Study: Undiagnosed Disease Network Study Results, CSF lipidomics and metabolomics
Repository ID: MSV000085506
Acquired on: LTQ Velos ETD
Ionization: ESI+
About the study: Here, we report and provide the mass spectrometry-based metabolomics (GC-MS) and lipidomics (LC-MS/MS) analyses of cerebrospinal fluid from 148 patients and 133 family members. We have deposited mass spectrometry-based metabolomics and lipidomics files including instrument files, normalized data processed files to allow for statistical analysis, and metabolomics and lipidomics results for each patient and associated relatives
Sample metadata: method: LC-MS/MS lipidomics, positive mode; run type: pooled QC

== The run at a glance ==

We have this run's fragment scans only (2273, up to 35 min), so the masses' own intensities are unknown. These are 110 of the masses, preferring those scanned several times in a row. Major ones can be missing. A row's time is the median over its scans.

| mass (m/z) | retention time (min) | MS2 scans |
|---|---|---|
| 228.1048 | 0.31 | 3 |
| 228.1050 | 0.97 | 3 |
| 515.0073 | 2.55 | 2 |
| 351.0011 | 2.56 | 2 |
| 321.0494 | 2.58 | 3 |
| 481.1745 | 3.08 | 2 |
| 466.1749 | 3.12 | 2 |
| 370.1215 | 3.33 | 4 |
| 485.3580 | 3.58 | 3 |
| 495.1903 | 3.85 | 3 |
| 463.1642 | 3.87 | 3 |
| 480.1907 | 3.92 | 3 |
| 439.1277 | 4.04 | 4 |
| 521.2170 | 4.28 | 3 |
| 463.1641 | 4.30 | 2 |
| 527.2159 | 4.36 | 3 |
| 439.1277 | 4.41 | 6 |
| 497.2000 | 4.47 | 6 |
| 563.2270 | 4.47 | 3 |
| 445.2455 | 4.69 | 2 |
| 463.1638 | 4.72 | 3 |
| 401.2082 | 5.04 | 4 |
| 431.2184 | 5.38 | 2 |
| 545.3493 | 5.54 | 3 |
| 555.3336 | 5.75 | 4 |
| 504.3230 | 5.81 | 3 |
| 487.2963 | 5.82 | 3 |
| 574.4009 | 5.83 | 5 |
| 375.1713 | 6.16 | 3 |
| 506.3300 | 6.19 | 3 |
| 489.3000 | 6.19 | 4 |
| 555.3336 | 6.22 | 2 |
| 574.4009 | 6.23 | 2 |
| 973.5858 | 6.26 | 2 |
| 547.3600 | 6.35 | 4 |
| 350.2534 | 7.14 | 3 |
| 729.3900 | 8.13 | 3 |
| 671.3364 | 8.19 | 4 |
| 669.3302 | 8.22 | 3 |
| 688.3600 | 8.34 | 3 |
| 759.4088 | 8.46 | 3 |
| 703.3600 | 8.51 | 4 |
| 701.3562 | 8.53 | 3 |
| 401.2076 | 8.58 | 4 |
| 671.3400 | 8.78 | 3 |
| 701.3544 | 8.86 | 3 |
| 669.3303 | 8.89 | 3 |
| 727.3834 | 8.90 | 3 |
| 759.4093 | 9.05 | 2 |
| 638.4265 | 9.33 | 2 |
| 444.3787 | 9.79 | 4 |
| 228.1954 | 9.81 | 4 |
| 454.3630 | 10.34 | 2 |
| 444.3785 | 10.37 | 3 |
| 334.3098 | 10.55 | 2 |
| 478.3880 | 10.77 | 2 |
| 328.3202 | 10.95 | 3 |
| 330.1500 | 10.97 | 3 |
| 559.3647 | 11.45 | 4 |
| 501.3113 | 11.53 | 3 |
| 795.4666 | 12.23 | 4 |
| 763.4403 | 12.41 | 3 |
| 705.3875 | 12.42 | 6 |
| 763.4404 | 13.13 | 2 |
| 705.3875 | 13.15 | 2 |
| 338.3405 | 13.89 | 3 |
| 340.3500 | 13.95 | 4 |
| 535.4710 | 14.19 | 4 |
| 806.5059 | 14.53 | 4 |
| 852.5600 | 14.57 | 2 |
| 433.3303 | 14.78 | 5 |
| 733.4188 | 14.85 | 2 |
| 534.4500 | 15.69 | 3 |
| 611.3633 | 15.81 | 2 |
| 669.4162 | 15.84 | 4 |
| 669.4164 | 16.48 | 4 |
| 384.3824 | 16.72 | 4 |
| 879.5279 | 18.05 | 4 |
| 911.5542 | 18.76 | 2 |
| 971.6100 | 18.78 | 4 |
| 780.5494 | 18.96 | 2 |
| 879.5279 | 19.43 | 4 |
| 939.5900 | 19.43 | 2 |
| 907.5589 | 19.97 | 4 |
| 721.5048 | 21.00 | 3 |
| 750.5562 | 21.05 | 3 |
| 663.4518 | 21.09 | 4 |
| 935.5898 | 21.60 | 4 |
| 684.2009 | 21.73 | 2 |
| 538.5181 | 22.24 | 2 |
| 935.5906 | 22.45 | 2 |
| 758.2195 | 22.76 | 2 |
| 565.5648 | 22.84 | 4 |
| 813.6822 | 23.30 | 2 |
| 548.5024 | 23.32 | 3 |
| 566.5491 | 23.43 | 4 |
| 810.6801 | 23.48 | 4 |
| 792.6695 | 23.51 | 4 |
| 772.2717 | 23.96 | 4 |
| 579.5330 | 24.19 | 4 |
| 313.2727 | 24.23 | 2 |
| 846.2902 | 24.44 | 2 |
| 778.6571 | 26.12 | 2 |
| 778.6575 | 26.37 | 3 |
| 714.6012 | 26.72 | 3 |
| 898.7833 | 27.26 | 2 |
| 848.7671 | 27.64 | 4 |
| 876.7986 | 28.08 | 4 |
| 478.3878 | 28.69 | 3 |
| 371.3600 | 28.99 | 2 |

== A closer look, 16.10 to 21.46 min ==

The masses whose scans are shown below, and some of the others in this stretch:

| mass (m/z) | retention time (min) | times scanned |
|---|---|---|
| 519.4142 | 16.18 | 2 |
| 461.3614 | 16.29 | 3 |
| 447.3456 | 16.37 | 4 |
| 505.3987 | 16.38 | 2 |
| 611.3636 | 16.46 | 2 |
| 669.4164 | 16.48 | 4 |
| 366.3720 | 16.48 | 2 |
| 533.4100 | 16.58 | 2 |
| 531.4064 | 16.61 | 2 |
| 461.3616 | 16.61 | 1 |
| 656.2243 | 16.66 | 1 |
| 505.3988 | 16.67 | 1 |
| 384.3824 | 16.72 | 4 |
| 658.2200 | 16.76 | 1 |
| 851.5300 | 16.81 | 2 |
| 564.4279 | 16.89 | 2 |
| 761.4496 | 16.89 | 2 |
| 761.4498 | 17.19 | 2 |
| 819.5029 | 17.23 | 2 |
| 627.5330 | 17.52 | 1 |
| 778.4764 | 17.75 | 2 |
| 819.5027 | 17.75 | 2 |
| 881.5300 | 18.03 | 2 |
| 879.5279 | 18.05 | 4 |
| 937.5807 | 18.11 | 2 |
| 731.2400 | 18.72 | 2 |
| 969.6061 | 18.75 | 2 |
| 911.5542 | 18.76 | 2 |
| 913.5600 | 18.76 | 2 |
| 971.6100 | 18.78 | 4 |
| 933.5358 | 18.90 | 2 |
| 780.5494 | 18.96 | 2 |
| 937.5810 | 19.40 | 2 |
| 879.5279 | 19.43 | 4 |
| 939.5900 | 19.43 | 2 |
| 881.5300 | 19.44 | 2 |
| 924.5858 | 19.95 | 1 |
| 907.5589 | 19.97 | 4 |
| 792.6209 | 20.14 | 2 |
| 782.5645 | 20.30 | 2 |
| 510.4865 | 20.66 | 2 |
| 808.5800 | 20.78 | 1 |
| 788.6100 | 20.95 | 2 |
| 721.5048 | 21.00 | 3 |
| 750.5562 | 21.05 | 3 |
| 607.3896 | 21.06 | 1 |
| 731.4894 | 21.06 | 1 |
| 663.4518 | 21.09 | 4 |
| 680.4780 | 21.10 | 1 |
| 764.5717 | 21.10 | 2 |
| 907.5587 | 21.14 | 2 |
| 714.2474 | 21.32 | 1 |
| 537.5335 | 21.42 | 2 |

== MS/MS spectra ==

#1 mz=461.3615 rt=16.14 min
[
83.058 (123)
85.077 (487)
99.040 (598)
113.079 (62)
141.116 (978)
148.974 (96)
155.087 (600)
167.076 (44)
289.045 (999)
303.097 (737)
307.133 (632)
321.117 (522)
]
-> The ion is C29H49O4+. A better scan would help confirm this. Some main peaks are unassigned, so the spectrum may be mixed.

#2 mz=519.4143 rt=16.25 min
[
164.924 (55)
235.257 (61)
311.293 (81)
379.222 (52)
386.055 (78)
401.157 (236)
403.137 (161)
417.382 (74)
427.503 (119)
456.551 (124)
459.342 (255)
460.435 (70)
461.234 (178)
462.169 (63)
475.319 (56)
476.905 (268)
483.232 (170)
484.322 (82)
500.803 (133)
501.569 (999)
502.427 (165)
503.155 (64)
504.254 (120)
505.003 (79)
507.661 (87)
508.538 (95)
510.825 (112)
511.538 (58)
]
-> Tentative composition C31H55N2O4+. A better scan would help confirm this. Some main peaks are unassigned, so the spectrum may be mixed.

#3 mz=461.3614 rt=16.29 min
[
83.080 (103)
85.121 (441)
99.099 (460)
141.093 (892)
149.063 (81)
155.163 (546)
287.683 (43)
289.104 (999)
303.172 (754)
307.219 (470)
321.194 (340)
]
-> The ion is C29H49O4+. A better scan would help confirm this. Some main peaks are unassigned, so the spectrum may be mixed.

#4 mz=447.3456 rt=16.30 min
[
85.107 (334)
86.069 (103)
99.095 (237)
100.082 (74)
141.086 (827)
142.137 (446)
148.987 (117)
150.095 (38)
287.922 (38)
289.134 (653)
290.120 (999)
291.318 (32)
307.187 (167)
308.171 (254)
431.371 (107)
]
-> Tentative composition C28H47O4+. Some main peaks are unassigned, so the spectrum may be mixed.

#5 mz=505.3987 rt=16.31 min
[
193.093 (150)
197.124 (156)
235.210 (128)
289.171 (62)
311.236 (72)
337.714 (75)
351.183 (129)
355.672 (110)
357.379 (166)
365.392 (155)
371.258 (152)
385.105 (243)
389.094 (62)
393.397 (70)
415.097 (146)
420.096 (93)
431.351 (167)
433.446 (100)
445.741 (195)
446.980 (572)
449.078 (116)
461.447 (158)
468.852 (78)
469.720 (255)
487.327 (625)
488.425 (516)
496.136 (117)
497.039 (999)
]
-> Tentative composition C30H53N2O4+. A better scan would help confirm this. Some main peaks are unassigned, so the spectrum may be mixed.

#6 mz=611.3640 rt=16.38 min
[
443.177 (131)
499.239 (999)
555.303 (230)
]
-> Tentative composition C40H52O3P+. Likely class: Benzene and substituted derivatives.
Possible structures for C40H51O3P [M+H]+ (probability):
CC(C)(C)c1ccc(OP(Oc2ccc(-c3ccccc3)cc2)Oc2ccc(C(C)(C)C)cc2C(C)(C)C)c(C(C)(C)C)c1 (in silico) (0.10)
not listed (0.90)
Peaks:
443.177 C28H28O3P+
499.239 C32H36O3P+
555.303 C36H44O3P+ (C4H8 lost)

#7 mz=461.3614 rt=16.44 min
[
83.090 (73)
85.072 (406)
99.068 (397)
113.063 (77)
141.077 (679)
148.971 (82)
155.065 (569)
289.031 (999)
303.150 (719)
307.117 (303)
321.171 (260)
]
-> The ion is C29H49O4+. A better scan would help confirm this. Some main peaks are unassigned, so the spectrum may be mixed.

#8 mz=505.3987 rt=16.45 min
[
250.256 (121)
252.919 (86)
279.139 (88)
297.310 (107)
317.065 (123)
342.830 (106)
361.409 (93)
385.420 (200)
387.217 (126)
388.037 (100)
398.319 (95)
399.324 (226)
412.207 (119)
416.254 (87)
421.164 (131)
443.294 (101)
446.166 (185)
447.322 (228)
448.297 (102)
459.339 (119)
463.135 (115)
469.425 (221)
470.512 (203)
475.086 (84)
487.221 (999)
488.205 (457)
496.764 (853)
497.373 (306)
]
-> Tentative composition C30H53N2O4+. A better scan would help confirm this. Some main peaks are unassigned, so the spectrum may be mixed.

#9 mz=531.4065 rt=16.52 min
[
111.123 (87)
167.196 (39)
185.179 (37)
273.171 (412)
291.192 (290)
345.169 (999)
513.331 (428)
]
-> Tentative composition C30H59O5S+. A better scan would help confirm this. Some main peaks are unassigned, so the spectrum may be mixed.

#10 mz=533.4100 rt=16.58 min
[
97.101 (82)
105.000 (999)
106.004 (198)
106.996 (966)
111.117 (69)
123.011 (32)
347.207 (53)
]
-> By mass alone: 111.117 C8H15+, 97.101 C7H13+. No formula scored well. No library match.

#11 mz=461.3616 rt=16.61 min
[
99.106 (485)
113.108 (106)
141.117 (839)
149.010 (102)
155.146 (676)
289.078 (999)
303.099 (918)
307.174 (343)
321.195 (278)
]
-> The ion is C29H49O4+. A better scan would help confirm this. Some main peaks are unassigned, so the spectrum may be mixed.

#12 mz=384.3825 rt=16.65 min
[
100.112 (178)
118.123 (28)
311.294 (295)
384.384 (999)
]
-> [M+H]+ of C24H49NO2; a weak lead is Diethylaminoethyl stearate, CCCCCCCCCCCCCCCCCC(=O)OCCN(CC)CC or something close to it. Likely class: Fatty Acyls.
Peaks:
100.112 C6H14N+
118.123 C6H16NO+
311.294 C20H39O2+ (C4H11N lost)
384.384 precursor

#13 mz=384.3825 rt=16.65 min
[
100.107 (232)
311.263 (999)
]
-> The ion is C24H50NO2+.

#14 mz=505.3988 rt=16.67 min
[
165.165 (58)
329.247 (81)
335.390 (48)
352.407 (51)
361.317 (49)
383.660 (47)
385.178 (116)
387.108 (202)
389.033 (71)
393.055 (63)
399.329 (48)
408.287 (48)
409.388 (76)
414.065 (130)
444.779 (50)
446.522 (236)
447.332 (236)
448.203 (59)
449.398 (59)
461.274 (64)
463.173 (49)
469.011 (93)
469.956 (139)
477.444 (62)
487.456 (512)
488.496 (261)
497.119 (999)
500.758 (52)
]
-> Tentative composition C30H53N2O4+. A better scan would help confirm this. Some main peaks are unassigned, so the spectrum may be mixed.

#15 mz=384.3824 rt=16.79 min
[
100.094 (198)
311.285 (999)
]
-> The ion is C24H50NO2+. A better scan would help confirm this.

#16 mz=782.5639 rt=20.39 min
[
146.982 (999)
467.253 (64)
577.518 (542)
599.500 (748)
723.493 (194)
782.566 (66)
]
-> The ion is C42H82NNaO8P+. Likely class: Glycerophospholipids.
Peaks:
146.982 C2H5NaO4P+
467.253 C23H41NaO6P+
577.518 C37H69O4+
599.500 C37H68NaO4+
723.493 C39H73NaO8P+ (C3H9N lost)
782.566 precursor

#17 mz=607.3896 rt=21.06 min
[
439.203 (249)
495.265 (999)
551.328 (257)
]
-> C38H56O4P+; most likely C38H55O4P as [M+H]+. No structure assigned. Likely class: Organic phosphoric acids and derivatives.
Possible structures for C38H55O4P [M+H]+ (probability):
CC(C)(C)c1ccc(OP(=O)(Oc2ccc(C(C)(C)C)cc2C(C)(C)C)Oc2ccc(C(C)(C)C)cc2C(C)(C)C)cc1 (in silico) (0.16)
(2-tert-butylphenyl) bis(2,4-ditert-butylphenyl) phosphate, CC(C)(C)c1ccc(OP(=O)(Oc2ccccc2C(C)(C)C)Oc2ccc(C(C)(C)C)cc2C(C)(C)C)c(C(C)(C)C)c1 (0.04)
not listed (0.80)
Peaks:
439.203 C26H32O4P+
495.265 C30H40O4P+
551.328 C34H48O4P+ (C4H8 lost)

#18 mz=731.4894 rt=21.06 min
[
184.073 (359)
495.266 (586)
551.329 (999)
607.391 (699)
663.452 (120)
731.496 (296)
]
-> No formula scored well. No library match.

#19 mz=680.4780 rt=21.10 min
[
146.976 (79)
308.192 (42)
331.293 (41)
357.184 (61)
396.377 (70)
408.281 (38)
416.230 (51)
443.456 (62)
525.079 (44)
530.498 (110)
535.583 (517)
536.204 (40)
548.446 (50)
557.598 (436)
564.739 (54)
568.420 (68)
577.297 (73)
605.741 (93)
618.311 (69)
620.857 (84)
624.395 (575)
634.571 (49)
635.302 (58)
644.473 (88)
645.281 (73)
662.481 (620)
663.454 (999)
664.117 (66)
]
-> Tentative composition C42H67NO4P+. This ion alone may not settle the call.

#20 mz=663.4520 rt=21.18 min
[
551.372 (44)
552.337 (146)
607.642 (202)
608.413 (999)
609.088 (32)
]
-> [M+H]+ of C42H63O4P, probably Tris(2,4-di-tert-butylphenyl)phosphate, CC(C)(C)c1ccc(OP(=O)(Oc2ccc(C(C)(C)C)cc2C(C)(C)C)Oc2ccc(C(C)(C)C)cc2C(C)(C)C)c(C(C)(C)C)c1. Likely class: Organic phosphoric acids and derivatives. A better scan would help confirm this.
Possible structures for C42H63O4P [M+H]+ (probability):
Tris(2,4-di-tert-butylphenyl)phosphate, CC(C)(C)c1ccc(OP(=O)(Oc2ccc(C(C)(C)C)cc2C(C)(C)C)Oc2ccc(C(C)(C)C)cc2C(C)(C)C)c(C(C)(C)C)c1 (0.78)
not listed (0.22)
Peaks:
552.337 C34H49O4P+•

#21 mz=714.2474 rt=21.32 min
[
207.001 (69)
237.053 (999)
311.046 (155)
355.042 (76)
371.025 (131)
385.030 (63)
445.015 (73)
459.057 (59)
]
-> No formula scored well. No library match.

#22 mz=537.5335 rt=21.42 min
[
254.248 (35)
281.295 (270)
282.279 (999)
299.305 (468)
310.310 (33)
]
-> [M+H]+ of C34H68N2O2; a weak lead is N-[2-(hexadecanoylamino)ethyl]hexadecanamide, CCCCCCCCCCCCCCCC(=O)NCCNC(=O)CCCCCCCCCCCCCCC or something close to it. Likely class: Fatty Acyls.
Peaks:
281.295 C18H37N2+
282.279 C18H36NO+
299.305 C18H39N2O+

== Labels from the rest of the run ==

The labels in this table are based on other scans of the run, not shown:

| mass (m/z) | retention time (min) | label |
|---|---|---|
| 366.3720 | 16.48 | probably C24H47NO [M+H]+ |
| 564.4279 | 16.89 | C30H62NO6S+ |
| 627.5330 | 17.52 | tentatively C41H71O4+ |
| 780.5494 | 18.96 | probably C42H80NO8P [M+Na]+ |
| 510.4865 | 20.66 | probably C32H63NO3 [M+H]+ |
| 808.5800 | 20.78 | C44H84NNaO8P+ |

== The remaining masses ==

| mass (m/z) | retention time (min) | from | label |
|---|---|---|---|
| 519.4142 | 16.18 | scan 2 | tentatively C31H55N2O4+ (the spectrum may be mixed) |
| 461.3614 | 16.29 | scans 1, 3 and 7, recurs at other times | probably C29H49O4+ (the spectrum may be mixed) (perhaps background, or a peak's tail) |
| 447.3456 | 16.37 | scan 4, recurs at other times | tentatively C28H47O4+ (the spectrum may be mixed) (perhaps background, or a peak's tail) |
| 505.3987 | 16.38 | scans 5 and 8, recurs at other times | tentatively C30H53N2O4+ (the spectrum may be mixed) (perhaps background, or a peak's tail) |
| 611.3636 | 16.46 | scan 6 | tentatively C40H52O3P+ |
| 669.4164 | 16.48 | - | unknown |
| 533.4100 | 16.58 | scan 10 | unknown |
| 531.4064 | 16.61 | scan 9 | tentatively C30H59O5S+ (the spectrum may be mixed) |
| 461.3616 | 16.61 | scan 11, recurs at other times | probably C29H49O4+ (the spectrum may be mixed) (perhaps background, or a peak's tail) |
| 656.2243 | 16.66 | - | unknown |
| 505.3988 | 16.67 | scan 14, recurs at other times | tentatively C30H53N2O4+ (the spectrum may be mixed) (perhaps background, or a peak's tail) |
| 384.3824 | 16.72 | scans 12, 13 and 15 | tentatively Diethylaminoethyl stearate or an isomer, C24H49NO2 [M+H]+, usually a lab contaminant |
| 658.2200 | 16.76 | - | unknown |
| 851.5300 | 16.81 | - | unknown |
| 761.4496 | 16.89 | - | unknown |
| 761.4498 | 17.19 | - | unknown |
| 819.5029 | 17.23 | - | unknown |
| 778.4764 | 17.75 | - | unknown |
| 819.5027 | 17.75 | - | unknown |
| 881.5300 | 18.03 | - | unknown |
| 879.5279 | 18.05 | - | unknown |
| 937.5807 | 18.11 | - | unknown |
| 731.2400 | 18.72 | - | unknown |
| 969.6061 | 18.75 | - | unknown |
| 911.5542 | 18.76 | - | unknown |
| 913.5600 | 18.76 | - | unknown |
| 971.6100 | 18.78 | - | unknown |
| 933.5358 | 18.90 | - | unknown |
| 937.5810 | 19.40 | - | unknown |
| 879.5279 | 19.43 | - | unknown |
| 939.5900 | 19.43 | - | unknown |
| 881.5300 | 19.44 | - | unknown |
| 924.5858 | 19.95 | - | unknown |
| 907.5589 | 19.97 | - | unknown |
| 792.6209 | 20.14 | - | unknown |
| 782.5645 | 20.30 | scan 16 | C42H82NNaO8P+ |
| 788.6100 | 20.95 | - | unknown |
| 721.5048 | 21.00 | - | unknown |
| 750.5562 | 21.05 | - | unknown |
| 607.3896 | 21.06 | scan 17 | probably C38H55O4P [M+H]+ |
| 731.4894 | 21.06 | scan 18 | unknown |
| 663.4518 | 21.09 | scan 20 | likely Tris(2,4-di-tert-butylphenyl)phosphate, C42H63O4P [M+H]+, usually a lab contaminant |
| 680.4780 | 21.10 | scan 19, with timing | probably [M+NH4]+ of the molecule that gives 663.4518 (likely Tris(2,4-di-tert-butylphenyl)phosphate), usually a lab contaminant |
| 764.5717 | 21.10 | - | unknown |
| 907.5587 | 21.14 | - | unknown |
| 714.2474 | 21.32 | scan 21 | unknown |
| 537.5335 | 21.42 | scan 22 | tentatively N-[2-(hexadecanoylamino)ethyl]hexadecanamide or an isomer, C34H68N2O2 [M+H]+, usually a lab contaminant |

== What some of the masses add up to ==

- At 21.09 min, 2 masses probably come from one molecule, likely Tris(2,4-di-tert-butylphenyl)phosphate (C42H63O4P), usually a lab contaminant: 663.4518 [M+H]+ and 680.4780 [M+NH4]+.